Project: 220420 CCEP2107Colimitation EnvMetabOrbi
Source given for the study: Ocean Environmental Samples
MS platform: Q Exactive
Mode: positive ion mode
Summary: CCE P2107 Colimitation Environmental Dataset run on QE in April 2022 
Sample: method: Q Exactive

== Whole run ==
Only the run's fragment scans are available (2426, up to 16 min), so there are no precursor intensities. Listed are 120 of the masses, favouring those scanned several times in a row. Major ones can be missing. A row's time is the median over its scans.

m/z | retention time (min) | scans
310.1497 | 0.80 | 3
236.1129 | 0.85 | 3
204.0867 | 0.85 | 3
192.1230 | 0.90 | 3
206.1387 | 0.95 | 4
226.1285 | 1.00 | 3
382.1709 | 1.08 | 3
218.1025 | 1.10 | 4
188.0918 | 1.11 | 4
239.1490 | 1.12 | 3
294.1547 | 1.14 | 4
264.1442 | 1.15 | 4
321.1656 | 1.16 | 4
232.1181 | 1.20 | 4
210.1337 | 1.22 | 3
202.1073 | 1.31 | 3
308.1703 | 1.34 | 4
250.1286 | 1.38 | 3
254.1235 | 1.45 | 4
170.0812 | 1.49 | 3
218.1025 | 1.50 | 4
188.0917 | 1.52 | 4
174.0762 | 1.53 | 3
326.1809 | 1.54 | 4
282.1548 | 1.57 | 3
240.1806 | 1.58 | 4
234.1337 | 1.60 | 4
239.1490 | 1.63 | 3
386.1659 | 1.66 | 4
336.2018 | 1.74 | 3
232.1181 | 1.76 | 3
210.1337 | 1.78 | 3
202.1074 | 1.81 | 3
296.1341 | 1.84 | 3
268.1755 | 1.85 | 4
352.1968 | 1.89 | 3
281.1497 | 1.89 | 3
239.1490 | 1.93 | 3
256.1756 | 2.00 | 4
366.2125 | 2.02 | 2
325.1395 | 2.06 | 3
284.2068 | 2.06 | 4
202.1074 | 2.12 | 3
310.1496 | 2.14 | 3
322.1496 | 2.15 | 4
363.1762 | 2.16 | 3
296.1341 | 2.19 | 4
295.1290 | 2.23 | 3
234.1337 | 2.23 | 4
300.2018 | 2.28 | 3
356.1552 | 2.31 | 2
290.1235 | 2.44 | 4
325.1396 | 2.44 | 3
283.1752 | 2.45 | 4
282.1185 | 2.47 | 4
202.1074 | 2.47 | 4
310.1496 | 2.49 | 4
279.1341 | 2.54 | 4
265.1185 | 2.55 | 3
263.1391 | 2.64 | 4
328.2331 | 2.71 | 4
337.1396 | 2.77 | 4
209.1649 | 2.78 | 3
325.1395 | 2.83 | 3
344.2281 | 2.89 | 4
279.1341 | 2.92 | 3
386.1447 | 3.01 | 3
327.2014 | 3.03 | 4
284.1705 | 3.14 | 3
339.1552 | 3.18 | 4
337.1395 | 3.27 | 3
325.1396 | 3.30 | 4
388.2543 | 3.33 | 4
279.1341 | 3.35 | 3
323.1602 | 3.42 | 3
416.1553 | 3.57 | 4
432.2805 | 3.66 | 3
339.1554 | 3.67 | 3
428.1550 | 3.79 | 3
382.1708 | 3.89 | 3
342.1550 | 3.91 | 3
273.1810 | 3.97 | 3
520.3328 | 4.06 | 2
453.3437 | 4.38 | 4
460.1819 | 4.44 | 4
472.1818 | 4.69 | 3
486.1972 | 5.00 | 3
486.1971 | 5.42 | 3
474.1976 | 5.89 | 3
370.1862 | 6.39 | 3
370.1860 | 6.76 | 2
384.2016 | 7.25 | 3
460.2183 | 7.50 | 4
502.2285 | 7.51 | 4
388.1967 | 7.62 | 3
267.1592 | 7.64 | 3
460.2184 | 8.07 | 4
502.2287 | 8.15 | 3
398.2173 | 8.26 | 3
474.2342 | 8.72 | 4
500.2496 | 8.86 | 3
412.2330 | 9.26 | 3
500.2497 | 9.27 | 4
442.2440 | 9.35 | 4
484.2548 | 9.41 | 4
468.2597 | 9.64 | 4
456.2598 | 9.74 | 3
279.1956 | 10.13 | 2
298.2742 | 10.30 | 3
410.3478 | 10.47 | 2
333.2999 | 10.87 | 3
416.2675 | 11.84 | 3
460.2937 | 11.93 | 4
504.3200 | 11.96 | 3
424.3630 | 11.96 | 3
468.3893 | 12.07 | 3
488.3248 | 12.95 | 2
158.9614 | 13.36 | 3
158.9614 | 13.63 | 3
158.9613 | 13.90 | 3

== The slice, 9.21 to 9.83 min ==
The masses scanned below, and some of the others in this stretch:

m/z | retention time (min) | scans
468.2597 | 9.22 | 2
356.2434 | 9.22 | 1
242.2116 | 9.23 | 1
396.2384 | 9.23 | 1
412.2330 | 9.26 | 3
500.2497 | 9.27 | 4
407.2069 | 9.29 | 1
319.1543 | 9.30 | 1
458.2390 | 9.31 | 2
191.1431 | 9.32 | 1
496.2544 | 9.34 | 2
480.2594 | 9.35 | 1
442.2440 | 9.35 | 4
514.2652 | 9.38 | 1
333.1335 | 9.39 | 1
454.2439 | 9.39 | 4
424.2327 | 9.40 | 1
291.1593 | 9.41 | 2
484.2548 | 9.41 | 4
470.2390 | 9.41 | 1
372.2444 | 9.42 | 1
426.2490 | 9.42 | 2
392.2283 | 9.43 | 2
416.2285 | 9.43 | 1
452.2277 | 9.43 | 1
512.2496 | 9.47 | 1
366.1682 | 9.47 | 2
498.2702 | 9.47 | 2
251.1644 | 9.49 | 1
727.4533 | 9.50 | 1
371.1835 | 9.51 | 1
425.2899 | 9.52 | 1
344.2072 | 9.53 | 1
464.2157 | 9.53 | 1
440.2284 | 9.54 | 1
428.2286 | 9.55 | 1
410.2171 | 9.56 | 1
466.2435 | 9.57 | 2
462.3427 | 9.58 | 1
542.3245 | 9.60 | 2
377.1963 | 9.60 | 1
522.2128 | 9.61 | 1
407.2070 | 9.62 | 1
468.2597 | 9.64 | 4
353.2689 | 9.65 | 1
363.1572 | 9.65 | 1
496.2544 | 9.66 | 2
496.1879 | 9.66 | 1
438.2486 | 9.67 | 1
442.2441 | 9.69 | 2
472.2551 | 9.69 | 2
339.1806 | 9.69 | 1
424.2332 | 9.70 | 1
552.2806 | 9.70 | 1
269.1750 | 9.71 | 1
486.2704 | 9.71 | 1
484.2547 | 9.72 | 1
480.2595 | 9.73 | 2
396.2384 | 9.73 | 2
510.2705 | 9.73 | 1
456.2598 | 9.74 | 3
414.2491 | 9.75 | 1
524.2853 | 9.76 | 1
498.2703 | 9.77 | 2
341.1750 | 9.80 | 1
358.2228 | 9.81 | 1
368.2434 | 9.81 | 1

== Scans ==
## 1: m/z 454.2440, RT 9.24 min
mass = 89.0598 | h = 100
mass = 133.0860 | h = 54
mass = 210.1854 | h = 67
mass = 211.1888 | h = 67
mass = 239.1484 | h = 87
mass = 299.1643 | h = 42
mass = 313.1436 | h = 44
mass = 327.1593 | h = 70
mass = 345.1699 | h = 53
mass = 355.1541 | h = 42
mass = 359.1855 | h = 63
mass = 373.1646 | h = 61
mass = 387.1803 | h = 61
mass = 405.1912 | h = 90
Ion formula C23H36NO8+; adduct and structure open.
Fragment ions: 89.0598 C4H9O2+; 133.0860 C6H13O3+; 210.1854 C13H24NO+; 239.1484 C10H23O6+; 327.1593 C20H23O4+; 345.1699 C20H25O5+; 355.1541 C21H23O5+; 359.1855 C21H27O5+; 373.1646 C21H25O6+; 387.1803 C22H27O6+; 405.1912 C22H29O7+

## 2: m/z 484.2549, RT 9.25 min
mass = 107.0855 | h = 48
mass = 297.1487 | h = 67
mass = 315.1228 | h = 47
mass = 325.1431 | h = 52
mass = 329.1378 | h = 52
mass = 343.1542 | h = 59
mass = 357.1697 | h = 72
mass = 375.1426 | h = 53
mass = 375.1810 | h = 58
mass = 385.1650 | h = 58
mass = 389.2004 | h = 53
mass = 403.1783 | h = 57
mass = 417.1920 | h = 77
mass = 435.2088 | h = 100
C24H38NO9+; most likely C24H34O9 as [M+NH4]+. No structure assigned.

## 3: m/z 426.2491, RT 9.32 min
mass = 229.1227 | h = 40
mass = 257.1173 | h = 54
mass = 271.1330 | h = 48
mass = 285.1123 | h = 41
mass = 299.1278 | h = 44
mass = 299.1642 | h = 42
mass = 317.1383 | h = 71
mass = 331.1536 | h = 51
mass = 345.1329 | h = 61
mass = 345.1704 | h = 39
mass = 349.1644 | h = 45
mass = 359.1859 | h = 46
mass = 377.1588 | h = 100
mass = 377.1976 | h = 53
C22H36NO7+; most likely C22H32O7 as [M+NH4]+. No structure assigned.

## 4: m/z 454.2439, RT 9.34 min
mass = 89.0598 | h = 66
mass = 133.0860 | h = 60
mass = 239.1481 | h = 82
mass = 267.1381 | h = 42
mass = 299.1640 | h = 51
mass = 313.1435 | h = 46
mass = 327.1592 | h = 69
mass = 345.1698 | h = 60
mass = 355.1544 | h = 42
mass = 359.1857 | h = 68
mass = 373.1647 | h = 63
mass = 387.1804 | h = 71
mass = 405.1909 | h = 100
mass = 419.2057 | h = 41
C23H36NO8+; most likely C23H32O8 as [M+NH4]+. No structure assigned.
Fragment ions: 89.0598 C4H9O2+; 133.0860 C6H13O3+; 239.1481 C10H23O6+; 327.1592 C20H23O4+; 345.1698 C20H25O5+; 355.1544 C21H23O5+; 359.1857 C21H27O5+; 373.1647 C21H25O6+; 387.1804 C22H27O6+; 405.1909 C22H29O7+; 419.2057 C23H31O7+ (loss of H2O + NH3)

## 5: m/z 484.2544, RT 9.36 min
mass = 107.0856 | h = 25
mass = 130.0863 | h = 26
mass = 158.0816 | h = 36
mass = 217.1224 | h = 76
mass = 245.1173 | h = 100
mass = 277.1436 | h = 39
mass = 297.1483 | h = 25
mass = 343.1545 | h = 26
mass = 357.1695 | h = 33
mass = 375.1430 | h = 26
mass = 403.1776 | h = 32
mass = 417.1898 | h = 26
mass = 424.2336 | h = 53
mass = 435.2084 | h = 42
Ion formula C24H38NO9+; adduct and structure open.
Fragment ions: 107.0856 C8H11+; 158.0816 C7H12NO3+; 217.1224 C14H17O2+; 245.1173 C15H17O3+; 277.1436 C16H21O4+; 357.1695 C21H25O5+; 424.2336 C22H34NO7+ (loss of C2H4O2)

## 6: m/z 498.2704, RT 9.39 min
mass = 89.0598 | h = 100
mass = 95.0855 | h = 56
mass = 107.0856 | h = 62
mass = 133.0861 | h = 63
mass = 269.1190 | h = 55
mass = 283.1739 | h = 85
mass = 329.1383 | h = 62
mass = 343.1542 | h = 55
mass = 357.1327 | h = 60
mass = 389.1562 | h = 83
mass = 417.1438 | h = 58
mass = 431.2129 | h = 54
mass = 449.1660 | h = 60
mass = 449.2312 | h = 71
Ion formula C25H40NO9+; adduct and structure open. A better scan would help confirm this.

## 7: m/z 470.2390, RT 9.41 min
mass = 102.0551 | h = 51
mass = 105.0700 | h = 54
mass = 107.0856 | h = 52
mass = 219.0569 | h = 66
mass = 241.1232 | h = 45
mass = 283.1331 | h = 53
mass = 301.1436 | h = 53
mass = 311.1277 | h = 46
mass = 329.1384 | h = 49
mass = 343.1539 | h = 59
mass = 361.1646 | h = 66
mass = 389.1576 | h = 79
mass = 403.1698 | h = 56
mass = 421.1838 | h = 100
Ion formula C23H36NO9+; adduct and structure open.
Fragment ions: 105.0700 C8H9+; 107.0856 C8H11+; 241.1232 C16H17O2+; 343.1539 C20H23O5+; 361.1646 C20H25O6+

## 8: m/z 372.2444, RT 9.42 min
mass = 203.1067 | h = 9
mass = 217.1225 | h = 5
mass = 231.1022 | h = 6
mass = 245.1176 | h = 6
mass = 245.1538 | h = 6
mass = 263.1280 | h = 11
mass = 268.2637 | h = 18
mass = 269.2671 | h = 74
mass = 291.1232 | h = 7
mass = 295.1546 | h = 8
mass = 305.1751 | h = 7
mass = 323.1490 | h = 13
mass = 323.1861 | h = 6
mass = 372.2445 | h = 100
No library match. Formula: undetermined.

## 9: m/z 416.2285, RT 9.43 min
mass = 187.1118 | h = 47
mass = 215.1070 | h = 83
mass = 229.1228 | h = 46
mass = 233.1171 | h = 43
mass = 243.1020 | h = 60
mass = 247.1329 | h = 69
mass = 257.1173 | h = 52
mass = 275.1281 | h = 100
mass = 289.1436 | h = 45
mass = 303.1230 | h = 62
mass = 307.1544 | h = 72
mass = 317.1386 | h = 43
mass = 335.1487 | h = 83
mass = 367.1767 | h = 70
C20H34NO8+; most likely C20H30O8 as [M+NH4]+. No structure assigned.
Fragment ions: 187.1118 C13H15O+; 215.1070 C14H15O2+; 289.1436 C17H21O4+; 303.1230 C17H19O5+; 307.1544 C17H23O5+; 317.1386 C18H21O5+; 335.1487 C18H23O6+

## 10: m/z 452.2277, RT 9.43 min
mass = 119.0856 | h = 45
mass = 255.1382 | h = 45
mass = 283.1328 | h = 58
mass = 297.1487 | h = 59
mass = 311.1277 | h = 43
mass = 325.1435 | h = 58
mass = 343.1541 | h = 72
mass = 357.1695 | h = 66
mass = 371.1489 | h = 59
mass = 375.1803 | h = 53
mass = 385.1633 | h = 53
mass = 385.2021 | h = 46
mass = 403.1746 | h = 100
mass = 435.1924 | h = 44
C23H34NO8+; most likely C23H30O8 as [M+NH4]+. No structure assigned.
Fragment ions: 119.0856 C9H11+; 255.1382 C17H19O2+; 325.1435 C20H21O4+; 343.1541 C20H23O5+; 357.1695 C21H25O5+; 371.1489 C21H23O6+; 375.1803 C21H27O6+ (loss of C2H7NO2); 403.1746 C22H27O7+

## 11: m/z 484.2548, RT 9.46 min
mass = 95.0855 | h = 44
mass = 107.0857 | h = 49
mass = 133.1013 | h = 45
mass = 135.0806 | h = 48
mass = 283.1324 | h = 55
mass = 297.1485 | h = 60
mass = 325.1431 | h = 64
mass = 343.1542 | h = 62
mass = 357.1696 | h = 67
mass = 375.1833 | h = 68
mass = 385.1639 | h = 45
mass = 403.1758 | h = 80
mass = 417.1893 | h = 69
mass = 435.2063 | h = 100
Ion formula C24H38NO9+; adduct and structure open.
Fragment ions: 95.0855 C7H11+; 107.0857 C8H11+; 133.1013 C10H13+; 135.0806 C9H11O+; 357.1696 C21H25O5+; 385.1639 C22H25O6+; 403.1758 C22H27O7+

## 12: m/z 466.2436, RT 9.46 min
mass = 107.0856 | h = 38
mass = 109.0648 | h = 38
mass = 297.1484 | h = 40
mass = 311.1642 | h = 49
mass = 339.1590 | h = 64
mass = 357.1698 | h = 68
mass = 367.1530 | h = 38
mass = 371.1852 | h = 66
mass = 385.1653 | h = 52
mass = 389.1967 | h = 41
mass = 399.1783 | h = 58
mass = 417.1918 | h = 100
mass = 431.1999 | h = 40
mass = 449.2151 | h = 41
C24H36NO8+; most likely C24H32O8 as [M+NH4]+. No structure assigned.
Fragment ions: 107.0856 C8H11+; 109.0648 C7H9O+; 339.1590 C21H23O4+; 357.1698 C21H25O5+; 371.1852 C22H27O5+; 385.1653 C22H25O6+; 389.1967 C22H29O6+ (loss of C2H7NO2); 417.1918 C23H29O7+

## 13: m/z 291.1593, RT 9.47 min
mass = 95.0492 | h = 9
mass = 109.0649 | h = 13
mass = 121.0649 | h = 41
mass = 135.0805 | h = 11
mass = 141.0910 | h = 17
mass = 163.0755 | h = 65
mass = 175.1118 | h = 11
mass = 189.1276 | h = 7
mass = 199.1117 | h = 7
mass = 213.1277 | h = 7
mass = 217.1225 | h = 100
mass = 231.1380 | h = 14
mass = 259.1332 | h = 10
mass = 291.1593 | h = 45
Ion formula C17H23O4+; adduct and structure open.
Fragment ions: 95.0492 C6H7O+; 109.0649 C7H9O+; 121.0649 C8H9O+; 135.0805 C9H11O+; 141.0910 C8H13O2+; 163.0755 C10H11O2+; 175.1118 C12H15O+; 189.1276 C13H17O+; 199.1117 C14H15O+ (loss of C3H8O3); 213.1277 C15H17O+ (loss of C2H6O3); 217.1225 C14H17O2+ (loss of C3H6O2); 231.1380 C15H19O2+ (loss of C2H4O2); 259.1332 C16H19O3+ (loss of CH4O); 291.1593 C17H23O4+ (precursor)

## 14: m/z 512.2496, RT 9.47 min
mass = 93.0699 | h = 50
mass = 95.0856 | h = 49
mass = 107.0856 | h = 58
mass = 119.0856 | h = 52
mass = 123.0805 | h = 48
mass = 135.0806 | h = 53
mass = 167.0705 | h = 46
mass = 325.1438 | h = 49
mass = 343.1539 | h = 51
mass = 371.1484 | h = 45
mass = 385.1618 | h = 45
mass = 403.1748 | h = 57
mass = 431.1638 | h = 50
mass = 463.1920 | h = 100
C25H38NO10+; most likely C25H34O10 as [M+NH4]+. No structure assigned.
Fragment ions: 93.0699 C7H9+; 95.0856 C7H11+; 107.0856 C8H11+; 119.0856 C9H11+; 123.0805 C8H11O+; 135.0806 C9H11O+; 167.0705 C9H11O3+; 403.1748 C22H27O7+

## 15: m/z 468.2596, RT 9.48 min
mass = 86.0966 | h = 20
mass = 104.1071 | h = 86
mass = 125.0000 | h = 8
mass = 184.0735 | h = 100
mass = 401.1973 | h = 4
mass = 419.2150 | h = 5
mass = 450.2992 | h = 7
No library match. Candidate ion formulas, none certain: C24H38NO8+, score 0.80. Low-mass fragments fit 104.1071 C5H14NO+, 86.0966 C5H12N+. Possible markers: 104.1071 (choline).

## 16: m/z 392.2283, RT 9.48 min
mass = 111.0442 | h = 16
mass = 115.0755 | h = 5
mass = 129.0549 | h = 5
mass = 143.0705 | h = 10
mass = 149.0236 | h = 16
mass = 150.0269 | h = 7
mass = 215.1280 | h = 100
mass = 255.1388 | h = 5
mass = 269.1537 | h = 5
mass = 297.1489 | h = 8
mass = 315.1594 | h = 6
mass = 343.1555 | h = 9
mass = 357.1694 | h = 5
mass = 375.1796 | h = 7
C18H34NO8+; most likely C18H30O8 as [M+NH4]+. No structure assigned. A better scan would help confirm this.
Fragment ions: 111.0442 C6H7O2+; 115.0755 C6H11O2+; 129.0549 C6H9O3+; 143.0705 C7H11O3+; 149.0236 C8H5O3+; 215.1280 C11H19O4+

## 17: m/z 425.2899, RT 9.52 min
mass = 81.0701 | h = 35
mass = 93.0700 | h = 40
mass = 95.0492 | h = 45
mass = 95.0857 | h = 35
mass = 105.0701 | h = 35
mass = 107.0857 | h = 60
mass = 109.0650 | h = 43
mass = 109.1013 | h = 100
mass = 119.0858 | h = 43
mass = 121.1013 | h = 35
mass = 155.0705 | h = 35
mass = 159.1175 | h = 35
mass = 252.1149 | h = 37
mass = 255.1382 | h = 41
C24H41O6+; most likely C24H40O6 as [M+H]+. No structure assigned.
Fragment ions: 81.0701 C6H9+; 93.0700 C7H9+; 95.0492 C6H7O+; 95.0857 C7H11+; 105.0701 C8H9+; 107.0857 C8H11+; 109.0650 C7H9O+; 109.1013 C8H13+; 119.0858 C9H11+; 121.1013 C9H13+; 155.0705 C8H11O3+; 159.1175 C12H15+

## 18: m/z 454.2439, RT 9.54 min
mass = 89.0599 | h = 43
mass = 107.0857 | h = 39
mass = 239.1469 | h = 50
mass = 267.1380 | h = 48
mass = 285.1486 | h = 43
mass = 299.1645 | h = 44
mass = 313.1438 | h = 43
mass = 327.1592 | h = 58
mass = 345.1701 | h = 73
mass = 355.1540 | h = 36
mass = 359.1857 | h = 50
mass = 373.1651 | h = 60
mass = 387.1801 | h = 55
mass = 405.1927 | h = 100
C23H36NO8+; most likely C23H32O8 as [M+NH4]+. No structure assigned.
Fragment ions: 89.0599 C4H9O2+; 107.0857 C8H11+; 327.1592 C20H23O4+; 345.1701 C20H25O5+; 355.1540 C21H23O5+; 359.1857 C21H27O5+; 373.1651 C21H25O6+; 387.1801 C22H27O6+

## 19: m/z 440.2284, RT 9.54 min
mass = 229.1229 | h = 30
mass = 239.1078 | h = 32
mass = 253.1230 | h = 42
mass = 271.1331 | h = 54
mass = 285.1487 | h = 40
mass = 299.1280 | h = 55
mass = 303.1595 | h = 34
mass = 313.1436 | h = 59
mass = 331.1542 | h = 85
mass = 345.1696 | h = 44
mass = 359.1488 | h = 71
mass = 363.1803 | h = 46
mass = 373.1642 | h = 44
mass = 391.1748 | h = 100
C22H34NO8+; most likely C22H30O8 as [M+NH4]+. No structure assigned.
Fragment ions: 229.1229 C15H17O2+; 239.1078 C16H15O2+; 303.1595 C18H23O4+; 313.1436 C19H21O4+; 331.1542 C19H23O5+; 345.1696 C20H25O5+; 359.1488 C20H23O6+; 363.1803 C20H27O6+ (loss of C2H7NO2); 373.1642 C21H25O6+; 391.1748 C21H27O7+

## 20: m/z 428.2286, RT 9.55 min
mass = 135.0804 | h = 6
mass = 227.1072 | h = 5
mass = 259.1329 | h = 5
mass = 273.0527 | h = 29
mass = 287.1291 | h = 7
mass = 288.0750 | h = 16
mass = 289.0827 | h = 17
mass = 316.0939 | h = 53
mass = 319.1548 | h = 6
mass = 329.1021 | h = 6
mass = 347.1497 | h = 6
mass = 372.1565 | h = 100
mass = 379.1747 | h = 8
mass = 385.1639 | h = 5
Reads as calcium adduct ion (CaC15H38N3O8+).

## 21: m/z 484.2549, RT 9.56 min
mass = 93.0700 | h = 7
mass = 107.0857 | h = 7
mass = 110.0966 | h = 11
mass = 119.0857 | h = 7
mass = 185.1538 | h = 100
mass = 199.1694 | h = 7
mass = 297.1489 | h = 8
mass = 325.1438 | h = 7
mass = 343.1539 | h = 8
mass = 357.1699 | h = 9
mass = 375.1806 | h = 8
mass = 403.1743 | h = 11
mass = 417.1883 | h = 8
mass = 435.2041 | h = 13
C24H38NO9+; most likely C24H34O9 as [M+NH4]+. No structure assigned.
Fragment ions: 93.0700 C7H9+; 107.0857 C8H11+; 119.0857 C9H11+; 185.1538 C11H21O2+; 199.1694 C12H23O2+; 357.1699 C21H25O5+; 375.1806 C21H27O6+; 403.1743 C22H27O7+

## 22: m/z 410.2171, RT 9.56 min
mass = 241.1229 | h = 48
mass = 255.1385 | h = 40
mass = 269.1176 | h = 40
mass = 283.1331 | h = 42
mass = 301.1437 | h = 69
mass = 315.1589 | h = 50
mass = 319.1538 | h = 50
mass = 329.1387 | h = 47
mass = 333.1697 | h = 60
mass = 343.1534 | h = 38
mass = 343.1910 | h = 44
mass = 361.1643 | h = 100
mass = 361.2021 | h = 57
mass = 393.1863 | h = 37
C21H32NO7+; most likely C21H28O7 as [M+NH4]+. No structure assigned.
Fragment ions: 283.1331 C18H19O3+; 301.1437 C18H21O4+; 315.1589 C19H23O4+; 319.1538 C18H23O5+ (loss of C3H9NO2); 329.1387 C19H21O5+; 333.1697 C19H25O5+ (loss of C2H7NO2); 343.1534 C20H23O5+; 361.1643 C20H25O6+

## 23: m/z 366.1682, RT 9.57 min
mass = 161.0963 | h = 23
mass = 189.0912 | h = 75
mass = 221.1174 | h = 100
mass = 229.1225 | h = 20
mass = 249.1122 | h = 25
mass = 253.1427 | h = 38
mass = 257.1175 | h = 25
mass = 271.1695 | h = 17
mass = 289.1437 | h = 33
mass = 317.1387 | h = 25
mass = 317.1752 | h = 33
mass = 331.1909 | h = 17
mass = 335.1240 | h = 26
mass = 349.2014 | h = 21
Reads as calcium adduct ion (CaC16H31O5Na+).

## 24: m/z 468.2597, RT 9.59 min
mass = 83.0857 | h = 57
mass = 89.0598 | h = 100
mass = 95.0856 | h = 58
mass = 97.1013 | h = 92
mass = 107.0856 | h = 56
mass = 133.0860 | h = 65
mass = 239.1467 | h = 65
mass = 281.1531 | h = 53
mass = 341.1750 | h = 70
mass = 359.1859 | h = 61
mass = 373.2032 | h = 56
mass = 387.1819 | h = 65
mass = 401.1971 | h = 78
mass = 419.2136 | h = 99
C24H38NO8+; most likely C24H34O8 as [M+NH4]+. No structure assigned.
Fragment ions: 83.0857 C6H11+; 89.0598 C4H9O2+; 95.0856 C7H11+; 97.1013 C7H13+; 107.0856 C8H11+; 133.0860 C6H13O3+; 341.1750 C21H25O4+; 359.1859 C21H27O5+; 401.1971 C23H29O6+

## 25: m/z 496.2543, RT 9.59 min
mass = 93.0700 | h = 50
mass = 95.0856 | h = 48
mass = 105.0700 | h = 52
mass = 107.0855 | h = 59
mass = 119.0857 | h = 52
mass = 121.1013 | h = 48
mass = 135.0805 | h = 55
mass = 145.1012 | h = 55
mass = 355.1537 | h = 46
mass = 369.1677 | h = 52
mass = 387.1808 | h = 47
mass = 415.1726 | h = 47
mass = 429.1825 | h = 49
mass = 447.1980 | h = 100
C25H38NO9+; most likely C25H34O9 as [M+NH4]+. No structure assigned.
Fragment ions: 93.0700 C7H9+; 95.0856 C7H11+; 105.0700 C8H9+; 107.0855 C8H11+; 119.0857 C9H11+; 121.1013 C9H13+; 135.0805 C9H11O+; 145.1012 C11H13+; 387.1808 C22H27O6+

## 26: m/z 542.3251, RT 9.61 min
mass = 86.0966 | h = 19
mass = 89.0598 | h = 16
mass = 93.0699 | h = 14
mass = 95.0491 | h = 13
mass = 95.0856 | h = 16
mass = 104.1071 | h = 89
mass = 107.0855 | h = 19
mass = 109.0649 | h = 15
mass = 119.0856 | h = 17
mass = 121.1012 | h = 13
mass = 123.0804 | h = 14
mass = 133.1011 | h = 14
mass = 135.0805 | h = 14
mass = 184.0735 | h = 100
Fragments are those of a lysophosphatidylcholine. Mass fits LPC 20:5, C28H48NO7P, as [M+H]+.
Fragment ions: 86.0966 C5H12N+; 93.0699 C7H9+; 95.0491 C6H7O+; 95.0856 C7H11+; 104.1071 C5H14NO+; 107.0855 C8H11+; 109.0649 C7H9O+; 119.0856 C9H11+; 121.1012 C9H13+; 123.0804 C8H11O+; 133.1011 C10H13+; 135.0805 C9H11O+; 184.0735 C5H15NO4P+

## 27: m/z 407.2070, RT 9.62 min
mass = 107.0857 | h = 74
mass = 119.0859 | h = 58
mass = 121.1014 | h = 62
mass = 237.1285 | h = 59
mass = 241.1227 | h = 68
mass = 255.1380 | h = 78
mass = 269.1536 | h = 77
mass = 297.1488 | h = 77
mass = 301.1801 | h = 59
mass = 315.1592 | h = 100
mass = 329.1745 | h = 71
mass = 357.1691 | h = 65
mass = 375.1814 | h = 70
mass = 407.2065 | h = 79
C22H31O7+; most likely C22H30O7 as [M+H]+. No structure assigned.
Fragment ions: 107.0857 C8H11+; 119.0859 C9H11+; 121.1014 C9H13+; 241.1227 C16H17O2+; 255.1380 C17H19O2+; 269.1536 C18H21O2+; 297.1488 C19H21O3+; 301.1801 C19H25O3+; 315.1592 C19H23O4+ (loss of C3H8O3); 329.1745 C20H25O4+ (loss of C2H6O3); 357.1691 C21H25O5+; 375.1814 C21H27O6+ (loss of CH4O); 407.2065 C22H31O7+ (precursor)

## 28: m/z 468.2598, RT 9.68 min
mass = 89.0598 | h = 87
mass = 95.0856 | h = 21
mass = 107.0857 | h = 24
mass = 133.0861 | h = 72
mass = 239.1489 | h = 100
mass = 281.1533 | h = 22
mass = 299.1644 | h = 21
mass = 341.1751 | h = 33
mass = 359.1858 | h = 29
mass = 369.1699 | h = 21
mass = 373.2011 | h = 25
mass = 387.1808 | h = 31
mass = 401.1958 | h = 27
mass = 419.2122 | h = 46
C24H38NO8+; most likely C24H34O8 as [M+NH4]+. No structure assigned.
Fragment ions: 89.0598 C4H9O2+; 95.0856 C7H11+; 107.0857 C8H11+; 133.0861 C6H13O3+; 239.1489 C10H23O6+; 341.1751 C21H25O4+; 359.1858 C21H27O5+; 369.1699 C22H25O5+; 373.2011 C22H29O5+; 387.1808 C22H27O6+; 401.1958 C23H29O6+

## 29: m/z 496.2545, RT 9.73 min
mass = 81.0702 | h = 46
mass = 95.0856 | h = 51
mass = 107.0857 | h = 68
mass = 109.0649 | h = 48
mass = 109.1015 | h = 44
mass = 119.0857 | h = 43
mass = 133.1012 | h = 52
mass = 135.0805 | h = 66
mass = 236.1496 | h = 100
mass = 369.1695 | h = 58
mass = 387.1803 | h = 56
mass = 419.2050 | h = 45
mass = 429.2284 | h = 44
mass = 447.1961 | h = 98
Ion formula C25H38NO9+; adduct and structure open.
Fragment ions: 81.0702 C6H9+; 95.0856 C7H11+; 107.0857 C8H11+; 109.0649 C7H9O+; 109.1015 C8H13+; 119.0857 C9H11+; 133.1012 C10H13+; 135.0805 C9H11O+; 236.1496 C10H22NO5+; 369.1695 C22H25O5+; 387.1803 C22H27O6+

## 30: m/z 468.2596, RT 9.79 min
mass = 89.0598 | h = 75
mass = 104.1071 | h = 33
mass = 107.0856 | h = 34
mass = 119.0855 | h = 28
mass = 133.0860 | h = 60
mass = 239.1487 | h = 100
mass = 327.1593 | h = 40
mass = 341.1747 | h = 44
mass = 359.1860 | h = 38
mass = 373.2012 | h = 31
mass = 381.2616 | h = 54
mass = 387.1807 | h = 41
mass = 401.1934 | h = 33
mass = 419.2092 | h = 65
Ion formula C24H38NO8+; adduct and structure open.
Fragment ions: 89.0598 C4H9O2+; 107.0856 C8H11+; 119.0855 C9H11+; 133.0860 C6H13O3+; 239.1487 C10H23O6+; 341.1747 C21H25O4+; 359.1860 C21H27O5+; 373.2012 C22H29O5+; 387.1807 C22H27O6+

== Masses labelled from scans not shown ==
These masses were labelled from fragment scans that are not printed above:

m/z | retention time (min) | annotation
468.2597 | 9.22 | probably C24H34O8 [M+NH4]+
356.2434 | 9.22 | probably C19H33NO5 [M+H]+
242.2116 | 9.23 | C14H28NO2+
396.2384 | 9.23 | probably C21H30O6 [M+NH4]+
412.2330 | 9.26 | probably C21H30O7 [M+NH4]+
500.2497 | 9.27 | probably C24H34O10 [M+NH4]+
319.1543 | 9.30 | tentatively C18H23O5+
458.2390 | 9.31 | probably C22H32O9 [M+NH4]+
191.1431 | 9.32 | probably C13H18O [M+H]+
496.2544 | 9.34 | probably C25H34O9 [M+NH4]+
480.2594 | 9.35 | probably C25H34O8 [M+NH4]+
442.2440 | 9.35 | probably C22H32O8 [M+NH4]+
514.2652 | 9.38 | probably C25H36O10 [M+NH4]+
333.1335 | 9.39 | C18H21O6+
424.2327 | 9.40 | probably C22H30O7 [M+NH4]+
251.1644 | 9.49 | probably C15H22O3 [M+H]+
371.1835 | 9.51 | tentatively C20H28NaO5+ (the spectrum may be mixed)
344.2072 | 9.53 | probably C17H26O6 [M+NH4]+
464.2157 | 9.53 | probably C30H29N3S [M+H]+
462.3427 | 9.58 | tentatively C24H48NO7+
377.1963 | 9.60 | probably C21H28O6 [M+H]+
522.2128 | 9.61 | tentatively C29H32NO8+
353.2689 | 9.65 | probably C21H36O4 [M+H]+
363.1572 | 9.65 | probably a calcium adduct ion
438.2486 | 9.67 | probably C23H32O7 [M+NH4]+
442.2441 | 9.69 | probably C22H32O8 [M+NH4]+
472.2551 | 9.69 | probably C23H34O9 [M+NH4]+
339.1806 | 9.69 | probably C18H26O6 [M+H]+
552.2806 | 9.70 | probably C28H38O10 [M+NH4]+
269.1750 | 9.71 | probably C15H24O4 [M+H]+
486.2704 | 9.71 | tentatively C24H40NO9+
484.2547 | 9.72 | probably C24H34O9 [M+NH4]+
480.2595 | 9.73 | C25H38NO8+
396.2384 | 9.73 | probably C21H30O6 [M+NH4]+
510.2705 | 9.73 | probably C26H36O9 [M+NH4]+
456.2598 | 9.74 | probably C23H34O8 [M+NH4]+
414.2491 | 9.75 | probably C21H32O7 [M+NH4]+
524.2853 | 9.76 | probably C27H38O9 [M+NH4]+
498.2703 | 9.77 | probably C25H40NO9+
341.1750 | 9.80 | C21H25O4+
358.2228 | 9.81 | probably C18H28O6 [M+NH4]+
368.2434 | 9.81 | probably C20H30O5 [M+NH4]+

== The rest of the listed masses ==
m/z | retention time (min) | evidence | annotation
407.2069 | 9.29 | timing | probably [M+H-H2O]+ of the molecule that gives 442.2440 (C22H32O8)
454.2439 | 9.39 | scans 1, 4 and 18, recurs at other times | probably C23H32O8 [M+NH4]+ (perhaps background, or a peak's tail)
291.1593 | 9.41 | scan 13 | C17H23O4+
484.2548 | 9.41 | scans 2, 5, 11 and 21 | probably C24H34O9 [M+NH4]+
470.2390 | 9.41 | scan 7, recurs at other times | C23H36NO9+ (perhaps background, or a peak's tail)
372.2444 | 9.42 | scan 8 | unassigned
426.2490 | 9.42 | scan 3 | probably C22H32O7 [M+NH4]+
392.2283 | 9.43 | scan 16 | probably C18H30O8 [M+NH4]+
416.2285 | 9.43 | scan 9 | probably C20H30O8 [M+NH4]+
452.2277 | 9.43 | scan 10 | probably C23H30O8 [M+NH4]+
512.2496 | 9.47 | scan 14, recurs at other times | probably C25H34O10 [M+NH4]+ (perhaps background, or a peak's tail)
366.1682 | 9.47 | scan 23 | probably a calcium adduct ion
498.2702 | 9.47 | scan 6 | probably C25H40NO9+
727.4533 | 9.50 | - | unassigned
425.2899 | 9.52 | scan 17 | probably C24H40O6 [M+H]+
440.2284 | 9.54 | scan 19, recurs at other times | probably C22H30O8 [M+NH4]+ (perhaps background, or a peak's tail)
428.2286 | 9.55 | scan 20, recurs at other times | probably a calcium adduct ion (perhaps background, or a peak's tail)
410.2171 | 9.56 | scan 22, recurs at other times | probably C21H28O7 [M+NH4]+ (perhaps background, or a peak's tail)
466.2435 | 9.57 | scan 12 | probably C24H32O8 [M+NH4]+
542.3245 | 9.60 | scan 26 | LPC 20:5, C28H48NO7P [M+H]+
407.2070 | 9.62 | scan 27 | probably C22H30O7 [M+H]+
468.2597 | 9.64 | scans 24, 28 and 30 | probably C24H34O8 [M+NH4]+
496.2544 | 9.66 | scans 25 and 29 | probably C25H34O9 [M+NH4]+
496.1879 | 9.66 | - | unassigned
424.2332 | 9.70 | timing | probably [M+NH4]+ of the molecule that gives 407.2070 (C22H30O7)

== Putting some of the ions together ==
- At 9.35 min, 2 masses probably come from one molecule, C22H32O8: 442.2440 [M+NH4]+ and 407.2069 [M+H-H2O]+.
- At 9.62 min, 2 masses probably come from one molecule, C22H30O7: 407.2070 [M+H]+ and 424.2332 [M+NH4]+.